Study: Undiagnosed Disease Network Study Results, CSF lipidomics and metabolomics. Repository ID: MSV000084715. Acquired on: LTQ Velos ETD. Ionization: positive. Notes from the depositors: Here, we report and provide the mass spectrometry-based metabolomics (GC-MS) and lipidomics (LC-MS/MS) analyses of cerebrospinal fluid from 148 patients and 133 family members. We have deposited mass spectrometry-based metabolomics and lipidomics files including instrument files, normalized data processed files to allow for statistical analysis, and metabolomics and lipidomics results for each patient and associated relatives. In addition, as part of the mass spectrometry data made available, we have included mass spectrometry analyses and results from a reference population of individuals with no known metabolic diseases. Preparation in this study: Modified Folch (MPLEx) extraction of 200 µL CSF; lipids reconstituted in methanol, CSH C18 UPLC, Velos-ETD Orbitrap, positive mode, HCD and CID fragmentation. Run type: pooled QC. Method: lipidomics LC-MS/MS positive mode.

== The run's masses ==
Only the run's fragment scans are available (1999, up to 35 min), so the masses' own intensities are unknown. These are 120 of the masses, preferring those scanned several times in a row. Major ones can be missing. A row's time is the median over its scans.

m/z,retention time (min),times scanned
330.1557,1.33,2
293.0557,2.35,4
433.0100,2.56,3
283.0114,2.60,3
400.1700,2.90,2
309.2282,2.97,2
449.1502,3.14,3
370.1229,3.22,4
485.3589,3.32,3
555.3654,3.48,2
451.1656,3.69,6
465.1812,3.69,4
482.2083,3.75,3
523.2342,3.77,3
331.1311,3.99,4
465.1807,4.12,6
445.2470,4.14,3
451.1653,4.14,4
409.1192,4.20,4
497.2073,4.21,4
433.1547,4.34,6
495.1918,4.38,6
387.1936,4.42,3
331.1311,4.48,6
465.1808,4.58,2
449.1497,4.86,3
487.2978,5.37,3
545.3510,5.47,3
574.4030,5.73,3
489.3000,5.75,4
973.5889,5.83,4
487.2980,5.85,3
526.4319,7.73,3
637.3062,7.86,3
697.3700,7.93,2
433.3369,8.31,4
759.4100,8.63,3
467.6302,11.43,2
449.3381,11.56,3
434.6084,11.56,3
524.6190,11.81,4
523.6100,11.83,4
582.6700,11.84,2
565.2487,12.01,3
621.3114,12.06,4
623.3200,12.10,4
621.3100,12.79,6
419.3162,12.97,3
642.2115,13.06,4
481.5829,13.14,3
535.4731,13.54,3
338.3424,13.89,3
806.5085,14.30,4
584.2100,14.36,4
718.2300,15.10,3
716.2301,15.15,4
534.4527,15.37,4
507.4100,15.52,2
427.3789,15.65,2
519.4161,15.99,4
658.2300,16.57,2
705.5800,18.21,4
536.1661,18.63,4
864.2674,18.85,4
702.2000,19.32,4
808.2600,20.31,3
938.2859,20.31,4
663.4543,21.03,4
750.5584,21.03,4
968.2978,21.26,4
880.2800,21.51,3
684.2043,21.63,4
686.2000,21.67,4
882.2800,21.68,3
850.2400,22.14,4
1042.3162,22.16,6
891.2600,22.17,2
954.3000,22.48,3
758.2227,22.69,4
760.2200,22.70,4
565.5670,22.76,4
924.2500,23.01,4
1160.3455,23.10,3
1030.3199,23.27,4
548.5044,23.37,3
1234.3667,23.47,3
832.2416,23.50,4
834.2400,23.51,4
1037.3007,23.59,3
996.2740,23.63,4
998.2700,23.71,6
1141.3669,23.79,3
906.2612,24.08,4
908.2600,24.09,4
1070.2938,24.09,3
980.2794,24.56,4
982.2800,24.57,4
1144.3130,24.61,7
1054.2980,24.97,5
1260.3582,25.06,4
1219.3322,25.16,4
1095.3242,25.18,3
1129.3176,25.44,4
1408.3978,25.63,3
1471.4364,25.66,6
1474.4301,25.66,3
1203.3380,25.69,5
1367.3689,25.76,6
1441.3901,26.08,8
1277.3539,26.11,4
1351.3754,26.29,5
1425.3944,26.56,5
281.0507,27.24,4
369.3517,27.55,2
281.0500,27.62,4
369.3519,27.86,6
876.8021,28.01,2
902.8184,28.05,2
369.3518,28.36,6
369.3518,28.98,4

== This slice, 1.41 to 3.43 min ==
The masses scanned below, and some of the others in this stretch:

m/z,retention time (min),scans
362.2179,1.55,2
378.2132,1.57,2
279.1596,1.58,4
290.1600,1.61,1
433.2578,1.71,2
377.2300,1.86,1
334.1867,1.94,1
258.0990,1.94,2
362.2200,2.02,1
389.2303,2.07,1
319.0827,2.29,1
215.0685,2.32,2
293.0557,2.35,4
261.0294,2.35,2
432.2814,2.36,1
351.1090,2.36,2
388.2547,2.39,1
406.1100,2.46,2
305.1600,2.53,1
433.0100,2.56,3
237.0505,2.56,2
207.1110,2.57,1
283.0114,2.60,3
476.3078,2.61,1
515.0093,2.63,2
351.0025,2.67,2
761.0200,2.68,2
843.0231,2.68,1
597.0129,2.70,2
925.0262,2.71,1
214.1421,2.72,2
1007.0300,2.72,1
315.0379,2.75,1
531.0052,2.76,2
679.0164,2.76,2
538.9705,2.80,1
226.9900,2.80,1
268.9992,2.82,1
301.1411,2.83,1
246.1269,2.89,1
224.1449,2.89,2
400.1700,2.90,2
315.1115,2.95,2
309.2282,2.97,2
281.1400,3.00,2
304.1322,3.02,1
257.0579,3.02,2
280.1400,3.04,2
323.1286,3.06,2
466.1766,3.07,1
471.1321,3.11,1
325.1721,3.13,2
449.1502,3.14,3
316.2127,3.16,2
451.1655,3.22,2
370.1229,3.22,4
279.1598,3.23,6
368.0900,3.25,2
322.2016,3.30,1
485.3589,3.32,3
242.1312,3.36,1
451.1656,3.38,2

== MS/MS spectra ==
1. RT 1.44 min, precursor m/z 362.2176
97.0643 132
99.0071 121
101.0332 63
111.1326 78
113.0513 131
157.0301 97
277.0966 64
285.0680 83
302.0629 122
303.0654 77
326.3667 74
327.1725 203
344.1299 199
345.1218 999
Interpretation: Composition C17H32NO7+; not identified further. A better scan would help confirm this. Some main peaks are unassigned, so the spectrum may be mixed.

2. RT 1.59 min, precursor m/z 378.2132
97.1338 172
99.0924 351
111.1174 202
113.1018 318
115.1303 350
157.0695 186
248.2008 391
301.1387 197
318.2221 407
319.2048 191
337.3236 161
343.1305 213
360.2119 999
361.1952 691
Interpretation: By mass alone: 111.1174 C8H15+, 99.0924 C5H11N2+.

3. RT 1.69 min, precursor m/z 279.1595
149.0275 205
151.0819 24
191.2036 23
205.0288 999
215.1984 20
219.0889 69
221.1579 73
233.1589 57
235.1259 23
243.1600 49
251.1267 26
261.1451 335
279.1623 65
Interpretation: Composition C16H23O4+; not identified further. A better scan would help confirm this. Some main peaks are unassigned, so the spectrum may be mixed.

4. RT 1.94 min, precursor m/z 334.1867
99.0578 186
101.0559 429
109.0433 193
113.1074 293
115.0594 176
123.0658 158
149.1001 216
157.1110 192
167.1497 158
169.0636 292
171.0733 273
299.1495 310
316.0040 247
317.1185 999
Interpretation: Mass differences fit H2O + NH3 to 299.1495. By mass alone: 123.0658 C4H11O4+, 113.1074 C6H13N2+.

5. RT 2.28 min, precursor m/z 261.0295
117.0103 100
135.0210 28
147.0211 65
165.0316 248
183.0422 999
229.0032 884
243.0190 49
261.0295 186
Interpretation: Reads as metal adduct ion.

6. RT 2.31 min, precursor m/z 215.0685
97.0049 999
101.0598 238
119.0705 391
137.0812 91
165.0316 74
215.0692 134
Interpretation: Ion formula probably C6H16O6P+. Likely class: Organic phosphonic acids and derivatives.
Annotated peaks:
  97.0049 CH6O3P+
  101.0598 C5H9O2+
  119.0705 C5H11O3+ (CH5O3P lost)
  165.0316 C5H10O4P+
  215.0692 C6H16O6P+ precursor

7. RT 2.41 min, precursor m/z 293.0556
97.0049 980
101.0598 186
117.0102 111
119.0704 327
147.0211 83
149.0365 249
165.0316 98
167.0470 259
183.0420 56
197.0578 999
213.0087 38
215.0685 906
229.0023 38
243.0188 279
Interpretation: Ion formula probably C7H19O8P2+. Another ion of the same compound would help confirm this.
Annotated peaks:
  97.0049 CH6O3P+
  101.0598 C5H9O2+
  119.0704 C5H11O3+
  147.0211 C5H8O3P+
  149.0365 C5H10O3P+
  165.0316 C5H10O4P+
  167.0470 C5H12O4P+
  183.0420 C5H12O5P+
  197.0578 C6H14O5P+ (CH5O3P lost)
  243.0188 C6H13O6P2+

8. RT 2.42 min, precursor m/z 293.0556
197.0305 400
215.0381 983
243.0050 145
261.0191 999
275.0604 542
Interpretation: Ion formula probably C7H19O8P2+. Another ion of the same compound would help confirm this. Some main peaks are unassigned, so the spectrum may be mixed.

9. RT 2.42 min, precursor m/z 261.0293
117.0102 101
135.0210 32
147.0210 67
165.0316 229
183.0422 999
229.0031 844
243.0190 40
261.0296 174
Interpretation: Reads as metal adduct ion.

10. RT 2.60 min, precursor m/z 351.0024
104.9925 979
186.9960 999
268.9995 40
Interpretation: Likely salt cluster ion: C8H12O8Na5+.

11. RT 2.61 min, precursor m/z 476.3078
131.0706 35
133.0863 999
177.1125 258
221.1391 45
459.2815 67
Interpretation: [M+NH4]+ of C20H42O11, probably decaethylene glycol, OCCOCCOCCOCCOCCOCCOCCOCCOCCOCCO. Likely class: Organooxygen compounds.
Annotated peaks:
  133.0863 C6H13O3+ (*CCOCCOCCO)
  177.1125 C8H17O4+ (*CCOCCOCCOCCO)
  221.1391 C10H21O5+ (*CCOCCOCCOCCOCCO)
  459.2815 C20H43O11+ (NH3 lost)
Structure candidates for C20H42O11 [M+NH4]+, most likely first:
  0.87 decaethylene glycol, OCCOCCOCCOCCOCCOCCOCCOCCOCCOCCO
  0.13 not listed

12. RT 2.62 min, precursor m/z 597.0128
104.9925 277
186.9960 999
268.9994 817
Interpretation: Likely salt cluster ion: C14H21O14Na8+.

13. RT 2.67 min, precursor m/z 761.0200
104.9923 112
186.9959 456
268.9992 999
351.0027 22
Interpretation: Likely salt cluster ion: C18H27O18Na10+.

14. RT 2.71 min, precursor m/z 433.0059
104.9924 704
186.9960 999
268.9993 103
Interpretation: Likely salt cluster ion: C10H15O10Na6+.

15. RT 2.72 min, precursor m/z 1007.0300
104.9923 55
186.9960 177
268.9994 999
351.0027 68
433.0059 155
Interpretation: Likely salt cluster ion: C24H36O24Na13+.

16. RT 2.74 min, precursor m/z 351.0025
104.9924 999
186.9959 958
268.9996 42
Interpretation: Likely salt cluster ion: C8H12O8Na5+.

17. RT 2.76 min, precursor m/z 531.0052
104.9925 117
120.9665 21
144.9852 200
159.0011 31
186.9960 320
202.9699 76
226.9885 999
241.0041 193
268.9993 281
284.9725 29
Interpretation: Reads as inorganic or metal-containing ion. A better scan would help confirm this.

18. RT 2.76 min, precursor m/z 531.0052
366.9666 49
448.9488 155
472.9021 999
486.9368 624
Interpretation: Reads as inorganic or metal-containing ion.

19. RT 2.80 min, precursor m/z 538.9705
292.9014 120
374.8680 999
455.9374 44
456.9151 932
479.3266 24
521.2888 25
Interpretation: Reads as inorganic or metal-containing ion. A better scan would help confirm this.

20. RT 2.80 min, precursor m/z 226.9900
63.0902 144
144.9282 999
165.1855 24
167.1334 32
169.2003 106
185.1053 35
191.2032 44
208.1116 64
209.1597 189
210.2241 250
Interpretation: Reads as inorganic or metal-containing ion. A better scan would help confirm this.

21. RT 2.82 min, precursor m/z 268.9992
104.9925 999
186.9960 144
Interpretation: Likely salt cluster ion: C6H9O6Na4+.

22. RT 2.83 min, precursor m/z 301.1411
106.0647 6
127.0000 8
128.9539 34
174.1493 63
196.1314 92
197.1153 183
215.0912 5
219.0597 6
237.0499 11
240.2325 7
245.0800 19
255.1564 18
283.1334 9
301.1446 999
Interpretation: Mass differences fit C4H8 to 245.0800. By mass alone: 174.1493 C9H20NO2+.

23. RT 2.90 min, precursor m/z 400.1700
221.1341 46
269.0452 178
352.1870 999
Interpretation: Composition C21H26N3O3S+; not identified further. A better scan would help confirm this.

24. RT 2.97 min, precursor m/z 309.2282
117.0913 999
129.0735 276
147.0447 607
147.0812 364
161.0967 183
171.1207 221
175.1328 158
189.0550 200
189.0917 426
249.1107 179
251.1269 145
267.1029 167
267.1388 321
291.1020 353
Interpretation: Ion formula probably C15H33O6+. A better scan would help confirm this.

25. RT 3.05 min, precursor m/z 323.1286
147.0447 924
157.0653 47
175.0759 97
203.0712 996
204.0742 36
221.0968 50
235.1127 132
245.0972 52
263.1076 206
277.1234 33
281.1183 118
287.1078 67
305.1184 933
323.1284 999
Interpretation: Precursor ion composition C20H19O4+; no structure assigned.
Annotated peaks:
  147.0447 C9H7O2+
  157.0653 C11H9O+
  175.0759 C11H11O2+
  203.0712 C12H11O3+
  221.0968 C16H13O+
  235.1127 C17H15O+ (C3H4O3 lost)
  245.0972 C18H13O+ (C2H6O3 lost)
  263.1076 C18H15O2+ (C2H4O2 lost)
  281.1183 C18H17O3+ (C2H2O lost)
  287.1078 C20H15O2+ (2 H2O lost)
  305.1184 C20H17O3+ (H2O lost)
  323.1284 C20H19O4+ precursor

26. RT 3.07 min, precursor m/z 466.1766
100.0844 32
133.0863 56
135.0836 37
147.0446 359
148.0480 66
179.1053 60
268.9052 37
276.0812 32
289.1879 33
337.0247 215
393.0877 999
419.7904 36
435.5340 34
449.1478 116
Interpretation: Formula candidates: C28H24N3O4+ 0.92. If C28H24N3O4+: assigned product ions: 393.0877 C24H13N2O4+, 147.0446 C9H7O2+.

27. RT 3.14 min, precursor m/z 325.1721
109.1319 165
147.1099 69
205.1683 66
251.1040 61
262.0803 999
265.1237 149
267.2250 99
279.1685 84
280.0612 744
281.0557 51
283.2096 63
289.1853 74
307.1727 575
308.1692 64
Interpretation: Composition C20H22FN2O+; not identified further. A better scan would help confirm this.

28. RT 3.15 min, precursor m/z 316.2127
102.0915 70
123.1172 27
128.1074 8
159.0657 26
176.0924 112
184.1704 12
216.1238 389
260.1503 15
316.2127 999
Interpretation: [M+H]+ of C16H29NO5; best candidate, uncertain: COC(=O)CCC(=O)OCCN1C(C)(C)CC(O)CC1(C)C.
Annotated peaks:
  102.0915 C5H12NO+
  123.1172 C9H15+
  159.0657 C7H11O4+
  176.0924 C7H14NO4+
  216.1238 C10H18NO4+
  316.2127 C16H30NO5+ precursor
Structure candidates for C16H29NO5 [M+H]+, most likely first:
  0.64 COC(=O)CCC(=O)OCCN1C(C)(C)CC(O)CC1(C)C
  0.06 C=C(CC(=O)OC)OOCCN1C(C)(C)CC(O)CC1(C)C
  0.03 COC(=O)CCC(=O)OCCN1C(C)(C)CCC(O)C1(C)C
  0.27 not listed

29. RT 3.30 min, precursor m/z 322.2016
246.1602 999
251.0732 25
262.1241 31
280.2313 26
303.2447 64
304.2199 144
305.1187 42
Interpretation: Composition C18H28NO4+; not identified further.

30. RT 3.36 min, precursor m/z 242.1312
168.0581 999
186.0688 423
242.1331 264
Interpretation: [M+H]+ of C13H20ClNO, probably threo-Dihydrobupropion, CC(NC(C)(C)C)C(O)c1cccc(Cl)c1. Likely class: Benzene and substituted derivatives.
Annotated peaks:
  168.0581 C9H11ClN+ (C4H10O lost)
  186.0688 C9H13ClNO+ (*NC(C)C(O)c1cccc(Cl)c1)
  242.1331 C13H21ClNO+ precursor
Structure candidates for C13H20ClNO [M+H]+, most likely first:
  0.78 threo-Dihydrobupropion, CC(NC(C)(C)C)C(O)c1cccc(Cl)c1
  0.22 not listed

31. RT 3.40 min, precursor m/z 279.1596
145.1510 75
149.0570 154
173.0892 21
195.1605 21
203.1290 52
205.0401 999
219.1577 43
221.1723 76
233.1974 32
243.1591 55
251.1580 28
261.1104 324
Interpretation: Composition C16H23O4+; not identified further. A better scan would help confirm this. Some main peaks are unassigned, so the spectrum may be mixed.

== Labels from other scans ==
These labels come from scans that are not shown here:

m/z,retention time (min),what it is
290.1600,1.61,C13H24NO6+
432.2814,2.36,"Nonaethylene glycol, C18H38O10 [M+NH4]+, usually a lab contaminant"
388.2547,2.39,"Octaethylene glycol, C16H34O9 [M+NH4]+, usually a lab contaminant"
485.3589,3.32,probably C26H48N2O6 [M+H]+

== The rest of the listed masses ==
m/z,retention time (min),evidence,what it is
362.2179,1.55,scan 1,probably C17H32NO7+ (the spectrum may be mixed)
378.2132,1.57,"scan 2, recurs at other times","not assigned (perhaps background, or a peak's tail)"
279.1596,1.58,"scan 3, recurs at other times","probably C16H23O4+ (the spectrum may be mixed) (perhaps background, or a peak's tail)"
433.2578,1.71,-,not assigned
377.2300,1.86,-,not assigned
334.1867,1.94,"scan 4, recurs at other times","not assigned (perhaps background, or a peak's tail)"
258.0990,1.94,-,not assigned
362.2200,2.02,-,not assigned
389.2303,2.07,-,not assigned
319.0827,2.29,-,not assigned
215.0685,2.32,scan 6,tentatively C6H16O6P+
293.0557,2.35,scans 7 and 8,tentatively C7H19O8P2+
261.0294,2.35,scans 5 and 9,probably a metal adduct ion
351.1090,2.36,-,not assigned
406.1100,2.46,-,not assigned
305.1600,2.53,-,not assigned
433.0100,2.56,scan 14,probably a salt cluster ion
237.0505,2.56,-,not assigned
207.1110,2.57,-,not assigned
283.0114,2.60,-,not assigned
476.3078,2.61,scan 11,"likely decaethylene glycol, C20H42O11 [M+NH4]+, usually a lab contaminant"
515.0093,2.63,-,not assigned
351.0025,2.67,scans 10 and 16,probably a salt cluster ion
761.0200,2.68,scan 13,probably a salt cluster ion
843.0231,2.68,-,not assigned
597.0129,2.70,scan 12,probably a salt cluster ion
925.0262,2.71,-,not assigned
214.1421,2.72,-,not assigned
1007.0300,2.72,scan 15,probably a salt cluster ion
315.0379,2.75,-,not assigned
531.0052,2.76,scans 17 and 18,probably an inorganic or metal-containing ion
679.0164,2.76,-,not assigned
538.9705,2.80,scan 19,probably an inorganic or metal-containing ion
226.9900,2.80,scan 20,probably an inorganic or metal-containing ion
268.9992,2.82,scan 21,probably a salt cluster ion
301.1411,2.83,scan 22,not assigned
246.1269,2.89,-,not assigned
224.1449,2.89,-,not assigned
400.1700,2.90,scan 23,probably C21H26N3O3S+
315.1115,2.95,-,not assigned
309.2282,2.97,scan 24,tentatively C15H33O6+
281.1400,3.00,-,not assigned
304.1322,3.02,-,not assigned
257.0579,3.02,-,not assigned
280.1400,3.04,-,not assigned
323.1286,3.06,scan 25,C20H19O4+
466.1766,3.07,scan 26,not assigned
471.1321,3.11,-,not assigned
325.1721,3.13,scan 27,probably C20H22FN2O+
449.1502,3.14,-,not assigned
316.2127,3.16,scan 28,"tentatively COC(=O)CCC(=O)OCCN1C(C)(C)CC(O)CC1(C)C, C16H29NO5 [M+H]+, usually a lab contaminant"
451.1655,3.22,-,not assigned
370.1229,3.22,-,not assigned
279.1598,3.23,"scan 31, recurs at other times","probably C16H23O4+ (the spectrum may be mixed) (perhaps background, or a peak's tail)"
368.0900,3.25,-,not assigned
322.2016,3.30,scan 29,probably C18H28NO4+
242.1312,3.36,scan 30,"likely threo-Dihydrobupropion, C13H20ClNO [M+H]+"
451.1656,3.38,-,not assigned